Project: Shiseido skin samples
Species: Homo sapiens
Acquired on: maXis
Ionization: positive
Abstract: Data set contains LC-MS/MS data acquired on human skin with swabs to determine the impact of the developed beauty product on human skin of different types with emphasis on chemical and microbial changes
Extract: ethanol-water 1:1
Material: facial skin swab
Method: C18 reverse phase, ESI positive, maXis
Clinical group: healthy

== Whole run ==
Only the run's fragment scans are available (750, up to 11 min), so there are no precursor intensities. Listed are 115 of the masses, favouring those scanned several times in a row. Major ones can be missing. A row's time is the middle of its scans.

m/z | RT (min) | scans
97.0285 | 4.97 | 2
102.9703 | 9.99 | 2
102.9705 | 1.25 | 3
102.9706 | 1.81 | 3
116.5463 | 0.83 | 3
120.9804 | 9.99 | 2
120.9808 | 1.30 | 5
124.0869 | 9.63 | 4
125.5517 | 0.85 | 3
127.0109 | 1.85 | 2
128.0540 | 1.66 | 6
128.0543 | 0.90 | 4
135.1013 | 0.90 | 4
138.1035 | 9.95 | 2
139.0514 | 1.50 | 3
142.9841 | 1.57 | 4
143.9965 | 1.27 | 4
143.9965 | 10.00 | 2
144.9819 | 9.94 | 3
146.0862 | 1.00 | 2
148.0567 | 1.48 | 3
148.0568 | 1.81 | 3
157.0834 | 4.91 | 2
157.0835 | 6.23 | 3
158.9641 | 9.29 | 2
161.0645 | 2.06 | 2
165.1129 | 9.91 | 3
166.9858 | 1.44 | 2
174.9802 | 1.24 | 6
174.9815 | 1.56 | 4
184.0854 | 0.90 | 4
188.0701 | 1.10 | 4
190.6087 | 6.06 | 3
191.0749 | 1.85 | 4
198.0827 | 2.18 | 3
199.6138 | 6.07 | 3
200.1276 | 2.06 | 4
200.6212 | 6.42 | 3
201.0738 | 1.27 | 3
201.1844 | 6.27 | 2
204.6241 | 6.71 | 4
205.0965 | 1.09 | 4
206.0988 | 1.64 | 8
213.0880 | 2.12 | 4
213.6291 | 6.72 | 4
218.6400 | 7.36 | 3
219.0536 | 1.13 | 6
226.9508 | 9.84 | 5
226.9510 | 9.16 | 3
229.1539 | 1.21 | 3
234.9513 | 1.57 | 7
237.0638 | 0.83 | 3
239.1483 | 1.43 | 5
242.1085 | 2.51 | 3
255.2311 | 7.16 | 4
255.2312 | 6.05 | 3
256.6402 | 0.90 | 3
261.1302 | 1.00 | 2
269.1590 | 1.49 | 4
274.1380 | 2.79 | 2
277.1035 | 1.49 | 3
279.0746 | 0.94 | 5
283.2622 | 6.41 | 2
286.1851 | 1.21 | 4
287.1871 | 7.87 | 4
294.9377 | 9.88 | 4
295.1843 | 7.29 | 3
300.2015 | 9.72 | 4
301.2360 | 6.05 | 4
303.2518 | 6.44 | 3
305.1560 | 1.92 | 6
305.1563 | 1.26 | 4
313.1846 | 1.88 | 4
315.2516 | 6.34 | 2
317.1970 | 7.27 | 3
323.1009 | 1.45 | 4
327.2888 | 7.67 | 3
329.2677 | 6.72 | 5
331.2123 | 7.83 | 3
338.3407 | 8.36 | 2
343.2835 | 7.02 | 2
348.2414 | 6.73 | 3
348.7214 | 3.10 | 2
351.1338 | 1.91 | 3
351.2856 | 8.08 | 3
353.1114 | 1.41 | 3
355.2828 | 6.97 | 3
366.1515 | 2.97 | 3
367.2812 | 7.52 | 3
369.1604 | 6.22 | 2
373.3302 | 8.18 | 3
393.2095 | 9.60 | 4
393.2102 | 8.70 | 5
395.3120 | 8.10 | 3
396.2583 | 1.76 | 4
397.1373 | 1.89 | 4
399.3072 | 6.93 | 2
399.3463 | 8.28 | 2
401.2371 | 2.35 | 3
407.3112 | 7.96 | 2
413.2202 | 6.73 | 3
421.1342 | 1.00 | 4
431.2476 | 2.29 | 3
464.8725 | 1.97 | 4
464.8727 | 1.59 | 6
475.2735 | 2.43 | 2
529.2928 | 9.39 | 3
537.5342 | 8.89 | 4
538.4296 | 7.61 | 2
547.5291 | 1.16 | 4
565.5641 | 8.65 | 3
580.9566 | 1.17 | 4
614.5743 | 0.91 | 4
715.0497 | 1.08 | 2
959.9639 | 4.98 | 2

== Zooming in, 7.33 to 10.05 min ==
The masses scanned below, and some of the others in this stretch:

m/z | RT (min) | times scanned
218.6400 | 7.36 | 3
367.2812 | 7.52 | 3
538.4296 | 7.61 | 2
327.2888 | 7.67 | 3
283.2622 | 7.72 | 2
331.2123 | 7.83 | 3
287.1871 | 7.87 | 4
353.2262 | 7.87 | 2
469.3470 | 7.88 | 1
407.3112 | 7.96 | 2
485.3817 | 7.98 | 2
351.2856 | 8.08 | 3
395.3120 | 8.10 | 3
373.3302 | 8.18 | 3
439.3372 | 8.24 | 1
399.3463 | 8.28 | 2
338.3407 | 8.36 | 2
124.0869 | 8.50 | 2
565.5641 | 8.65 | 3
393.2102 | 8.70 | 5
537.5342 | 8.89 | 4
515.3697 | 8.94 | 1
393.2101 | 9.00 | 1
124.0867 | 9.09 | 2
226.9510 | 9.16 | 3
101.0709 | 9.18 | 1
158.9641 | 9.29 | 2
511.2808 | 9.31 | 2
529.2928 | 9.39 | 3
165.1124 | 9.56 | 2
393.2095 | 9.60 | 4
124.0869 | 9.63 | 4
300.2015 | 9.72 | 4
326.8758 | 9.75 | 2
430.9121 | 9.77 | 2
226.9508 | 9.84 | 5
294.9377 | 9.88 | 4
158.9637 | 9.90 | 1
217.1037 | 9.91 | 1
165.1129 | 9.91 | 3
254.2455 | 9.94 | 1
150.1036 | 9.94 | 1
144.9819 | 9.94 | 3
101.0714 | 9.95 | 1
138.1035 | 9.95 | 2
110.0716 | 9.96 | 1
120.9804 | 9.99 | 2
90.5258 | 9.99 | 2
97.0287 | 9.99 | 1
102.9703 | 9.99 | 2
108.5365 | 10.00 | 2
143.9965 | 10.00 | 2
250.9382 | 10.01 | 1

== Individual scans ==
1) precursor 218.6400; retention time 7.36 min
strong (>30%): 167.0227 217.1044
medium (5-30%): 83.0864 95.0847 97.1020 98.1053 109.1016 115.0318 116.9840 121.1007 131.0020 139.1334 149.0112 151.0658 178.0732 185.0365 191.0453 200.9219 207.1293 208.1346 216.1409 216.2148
Formula: undetermined. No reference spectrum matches.

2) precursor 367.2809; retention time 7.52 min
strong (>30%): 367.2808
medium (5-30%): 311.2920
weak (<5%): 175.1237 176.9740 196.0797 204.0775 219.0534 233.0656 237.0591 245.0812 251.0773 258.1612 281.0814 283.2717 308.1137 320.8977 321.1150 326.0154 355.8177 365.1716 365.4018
Ion formula probably C20H40NaO4+. Another ion of the same compound would help confirm this.

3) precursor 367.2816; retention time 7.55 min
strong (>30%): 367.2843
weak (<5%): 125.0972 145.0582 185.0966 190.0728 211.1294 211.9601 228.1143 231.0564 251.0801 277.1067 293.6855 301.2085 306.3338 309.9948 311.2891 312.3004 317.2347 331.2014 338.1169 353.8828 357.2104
Ion formula probably C20H40NaO4+. Another ion of the same compound would help confirm this.

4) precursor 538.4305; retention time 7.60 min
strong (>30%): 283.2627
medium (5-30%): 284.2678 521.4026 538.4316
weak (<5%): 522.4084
[M+NH4]+ of C28H56O8; probably CCCCCCCCCCCCCCCC(=O)OCCOCCOCCOCCOCCOCCO or a near isomer. Likely class: Fatty Acyls.
Peak assignments: m/z 538.4316 precursor; m/z 521.4026 C28H57O8+; m/z 283.2627 C18H35O2+

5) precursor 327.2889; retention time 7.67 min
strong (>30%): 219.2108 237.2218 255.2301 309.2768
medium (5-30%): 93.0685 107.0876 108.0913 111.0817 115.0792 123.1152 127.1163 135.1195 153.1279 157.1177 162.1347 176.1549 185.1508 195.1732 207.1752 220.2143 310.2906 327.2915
Ion C20H39O3+, likely [M+H]+ of C20H38O3; structure open.
Peak assignments: m/z 327.2915 precursor; m/z 309.2768 C20H37O2+; m/z 255.2301 C16H31O2+; m/z 237.2218 C16H29O+; m/z 195.1732 C13H23O+; m/z 153.1279 C10H17O+; m/z 123.1152 C9H15+; m/z 111.0817 C7H11O+; m/z 93.0685 C7H9+
Candidates for C20H38O3 [M+H]+, with the chance of each: 1-hydroxybutan-2-yl (Z)-hexadec-9-enoate, CCCCCCC=CCCCCCCCC(=O)OC(CC)CO: 21%; 2-hydroxybutyl (Z)-hexadec-9-enoate, CCCCCCC=CCCCCCCCC(=O)OCC(O)CC: 10%; [(2R,3S)-3-hydroxybutan-2-yl] (Z)-hexadec-9-enoate, CCCCCCC=CCCCCCCCC(=O)OC(C)C(C)O: 9%; (3-hydroxy-2-methylpropyl) (Z)-hexadec-9-enoate, CCCCCCC=CCCCCCCCC(=O)OCC(C)CO: 7%; [(2R,3S)-3-hydroxybutan-2-yl] (E)-hexadec-8-enoate, CCCCCCCC=CCCCCCCC(=O)OC(C)C(C)O: 6%; none of these: 47%

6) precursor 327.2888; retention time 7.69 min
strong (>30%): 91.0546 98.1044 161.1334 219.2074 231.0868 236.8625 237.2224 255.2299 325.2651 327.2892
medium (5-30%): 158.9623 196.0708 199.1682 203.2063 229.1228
Ion formula probably C20H39O3+. A better scan would help confirm this.

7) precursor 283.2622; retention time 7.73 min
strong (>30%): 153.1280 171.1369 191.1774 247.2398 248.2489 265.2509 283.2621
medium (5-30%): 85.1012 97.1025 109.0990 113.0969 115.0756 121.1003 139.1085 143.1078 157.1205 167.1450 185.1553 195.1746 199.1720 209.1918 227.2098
Tentatively the lipid FA 18:1 (C18H34O2, [M+H]+).
Peak assignments: m/z 283.2621 precursor; m/z 265.2509 C18H33O+; m/z 247.2398 C18H31+; m/z 209.1918 C14H25O+; m/z 195.1746 C13H23O+; m/z 185.1553 C11H21O2+; m/z 171.1369 C10H19O2+; m/z 167.1450 C11H19O+; m/z 153.1280 C10H17O+; m/z 143.1078 C8H15O2+; m/z 121.1003 C9H13+; m/z 115.0756 C6H11O2+; m/z 113.0969 C7H13O+; m/z 97.1025 C7H13+; m/z 85.1012 C6H13+

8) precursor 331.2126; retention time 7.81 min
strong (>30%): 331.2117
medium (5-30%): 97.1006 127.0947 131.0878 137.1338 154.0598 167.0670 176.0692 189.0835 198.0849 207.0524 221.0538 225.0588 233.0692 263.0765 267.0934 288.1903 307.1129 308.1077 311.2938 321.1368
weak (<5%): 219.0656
Small ions: 137.1338 C10H17+, 97.1006 C7H13+. Formula: undetermined. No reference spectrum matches.

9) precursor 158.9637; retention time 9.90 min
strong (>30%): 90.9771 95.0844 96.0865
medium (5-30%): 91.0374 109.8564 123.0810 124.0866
Likely salt cluster ion. A better scan would help confirm this.

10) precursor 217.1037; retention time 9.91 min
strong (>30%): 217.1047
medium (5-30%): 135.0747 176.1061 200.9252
Likely inorganic or metal-containing ion. A better scan would help confirm this.

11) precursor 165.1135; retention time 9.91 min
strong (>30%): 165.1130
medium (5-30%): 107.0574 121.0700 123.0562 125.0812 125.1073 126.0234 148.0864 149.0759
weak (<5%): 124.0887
The ion is C8H13N4+. A better scan would help confirm this.

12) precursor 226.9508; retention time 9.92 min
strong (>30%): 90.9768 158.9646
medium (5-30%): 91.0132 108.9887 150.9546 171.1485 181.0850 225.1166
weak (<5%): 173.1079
Likely salt cluster ion.

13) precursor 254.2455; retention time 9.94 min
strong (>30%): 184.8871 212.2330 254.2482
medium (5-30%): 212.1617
Ion formula probably C16H32NO+. A better scan would help confirm this.

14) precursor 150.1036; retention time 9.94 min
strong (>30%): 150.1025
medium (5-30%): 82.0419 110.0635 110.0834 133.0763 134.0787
Ion C8H12N3+, likely [M+H]+ of C8H11N3; structure open. A better scan would help confirm this.
Peak assignments: m/z 150.1025 precursor; m/z 133.0763 C8H9N2+; m/z 82.0419 C3H4N3+

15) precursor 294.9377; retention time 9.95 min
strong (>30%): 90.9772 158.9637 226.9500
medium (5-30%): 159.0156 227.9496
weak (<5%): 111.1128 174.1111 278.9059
Likely salt cluster ion.

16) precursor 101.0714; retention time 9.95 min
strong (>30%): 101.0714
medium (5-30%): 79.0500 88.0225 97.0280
Ion C4H9N2O+, likely [M+H]+ of C4H8N2O; structure open.

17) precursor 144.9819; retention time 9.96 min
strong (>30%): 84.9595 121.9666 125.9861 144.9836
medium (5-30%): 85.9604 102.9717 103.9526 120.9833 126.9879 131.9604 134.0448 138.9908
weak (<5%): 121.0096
Likely inorganic or metal-containing ion.

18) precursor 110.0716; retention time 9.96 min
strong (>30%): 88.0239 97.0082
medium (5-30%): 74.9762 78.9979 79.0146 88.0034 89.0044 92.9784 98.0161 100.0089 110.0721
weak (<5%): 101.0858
Ion formula probably C5H8N3+. A better scan would help confirm this. Much of the strong signal is not assigned to this ion.

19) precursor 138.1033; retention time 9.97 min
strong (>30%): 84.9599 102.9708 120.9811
Ion C7H12N3+, likely [M+H]+ of C7H11N3; structure open. Much of the strong signal is not assigned to this ion.

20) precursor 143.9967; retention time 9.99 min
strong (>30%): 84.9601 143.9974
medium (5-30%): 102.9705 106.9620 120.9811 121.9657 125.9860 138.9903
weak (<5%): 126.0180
Likely inorganic or metal-containing ion.

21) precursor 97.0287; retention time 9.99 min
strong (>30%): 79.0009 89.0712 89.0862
Ion formula probably C5H5O2+.

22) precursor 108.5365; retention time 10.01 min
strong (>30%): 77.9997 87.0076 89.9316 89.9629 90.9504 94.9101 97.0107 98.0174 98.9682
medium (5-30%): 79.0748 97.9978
Likely inorganic or metal-containing ion. A better scan would help confirm this.

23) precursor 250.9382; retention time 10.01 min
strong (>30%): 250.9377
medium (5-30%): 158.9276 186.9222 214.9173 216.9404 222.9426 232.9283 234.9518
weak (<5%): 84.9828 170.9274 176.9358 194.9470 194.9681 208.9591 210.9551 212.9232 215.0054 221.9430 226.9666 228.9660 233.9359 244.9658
Likely inorganic or metal-containing ion.

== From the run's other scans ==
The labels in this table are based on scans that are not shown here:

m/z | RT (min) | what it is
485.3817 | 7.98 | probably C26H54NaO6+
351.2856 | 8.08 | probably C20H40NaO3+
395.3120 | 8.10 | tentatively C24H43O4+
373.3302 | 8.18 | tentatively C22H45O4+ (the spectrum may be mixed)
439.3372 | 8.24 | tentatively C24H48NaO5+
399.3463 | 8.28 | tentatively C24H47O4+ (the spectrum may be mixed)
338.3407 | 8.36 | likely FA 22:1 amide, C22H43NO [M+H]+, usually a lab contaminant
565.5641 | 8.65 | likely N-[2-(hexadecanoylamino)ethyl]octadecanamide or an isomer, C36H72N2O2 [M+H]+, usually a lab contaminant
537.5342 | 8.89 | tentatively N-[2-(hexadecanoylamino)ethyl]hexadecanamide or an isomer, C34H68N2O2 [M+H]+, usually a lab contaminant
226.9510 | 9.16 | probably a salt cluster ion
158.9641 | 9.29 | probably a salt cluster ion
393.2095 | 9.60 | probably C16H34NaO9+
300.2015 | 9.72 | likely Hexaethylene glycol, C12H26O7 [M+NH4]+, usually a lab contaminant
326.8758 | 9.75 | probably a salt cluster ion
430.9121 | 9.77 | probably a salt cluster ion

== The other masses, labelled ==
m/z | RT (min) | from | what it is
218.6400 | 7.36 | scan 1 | unlabelled
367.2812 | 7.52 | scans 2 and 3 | tentatively C20H40NaO4+
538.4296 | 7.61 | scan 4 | likely CCCCCCCCCCCCCCCC(=O)OCCOCCOCCOCCOCCOCCO or an isomer, C28H56O8 [M+NH4]+, usually a lab contaminant
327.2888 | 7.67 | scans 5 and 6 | probably C20H38O3 [M+H]+
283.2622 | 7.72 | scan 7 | tentatively FA 18:1, C18H34O2 [M+H]+
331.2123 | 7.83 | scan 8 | unlabelled
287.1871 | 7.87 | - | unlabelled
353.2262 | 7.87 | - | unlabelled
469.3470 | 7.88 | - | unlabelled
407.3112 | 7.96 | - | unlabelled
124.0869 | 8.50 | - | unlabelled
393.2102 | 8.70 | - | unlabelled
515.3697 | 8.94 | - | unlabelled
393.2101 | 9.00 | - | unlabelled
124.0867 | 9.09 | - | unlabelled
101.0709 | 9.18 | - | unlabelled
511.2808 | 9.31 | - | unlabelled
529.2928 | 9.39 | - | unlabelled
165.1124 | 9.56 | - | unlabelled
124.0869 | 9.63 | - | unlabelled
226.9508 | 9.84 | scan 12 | probably a salt cluster ion
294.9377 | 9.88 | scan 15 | probably a salt cluster ion
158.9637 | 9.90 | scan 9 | probably a salt cluster ion
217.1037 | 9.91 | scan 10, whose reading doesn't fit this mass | unlabelled
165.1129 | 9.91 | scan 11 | probably C8H13N4+
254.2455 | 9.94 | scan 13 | tentatively C16H32NO+
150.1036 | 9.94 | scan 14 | probably C8H11N3 [M+H]+
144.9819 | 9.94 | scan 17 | probably an inorganic or metal-containing ion
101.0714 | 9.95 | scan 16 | probably C4H8N2O [M+H]+
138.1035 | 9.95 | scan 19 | probably C7H11N3 [M+H]+ (the spectrum may be mixed)
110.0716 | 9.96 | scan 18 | tentatively C5H8N3+ (the spectrum may be mixed)
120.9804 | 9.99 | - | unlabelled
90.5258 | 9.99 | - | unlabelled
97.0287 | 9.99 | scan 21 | tentatively C5H5O2+
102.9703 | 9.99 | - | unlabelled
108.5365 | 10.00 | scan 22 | probably an inorganic or metal-containing ion
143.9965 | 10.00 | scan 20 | probably an inorganic or metal-containing ion
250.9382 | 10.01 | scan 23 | probably an inorganic or metal-containing ion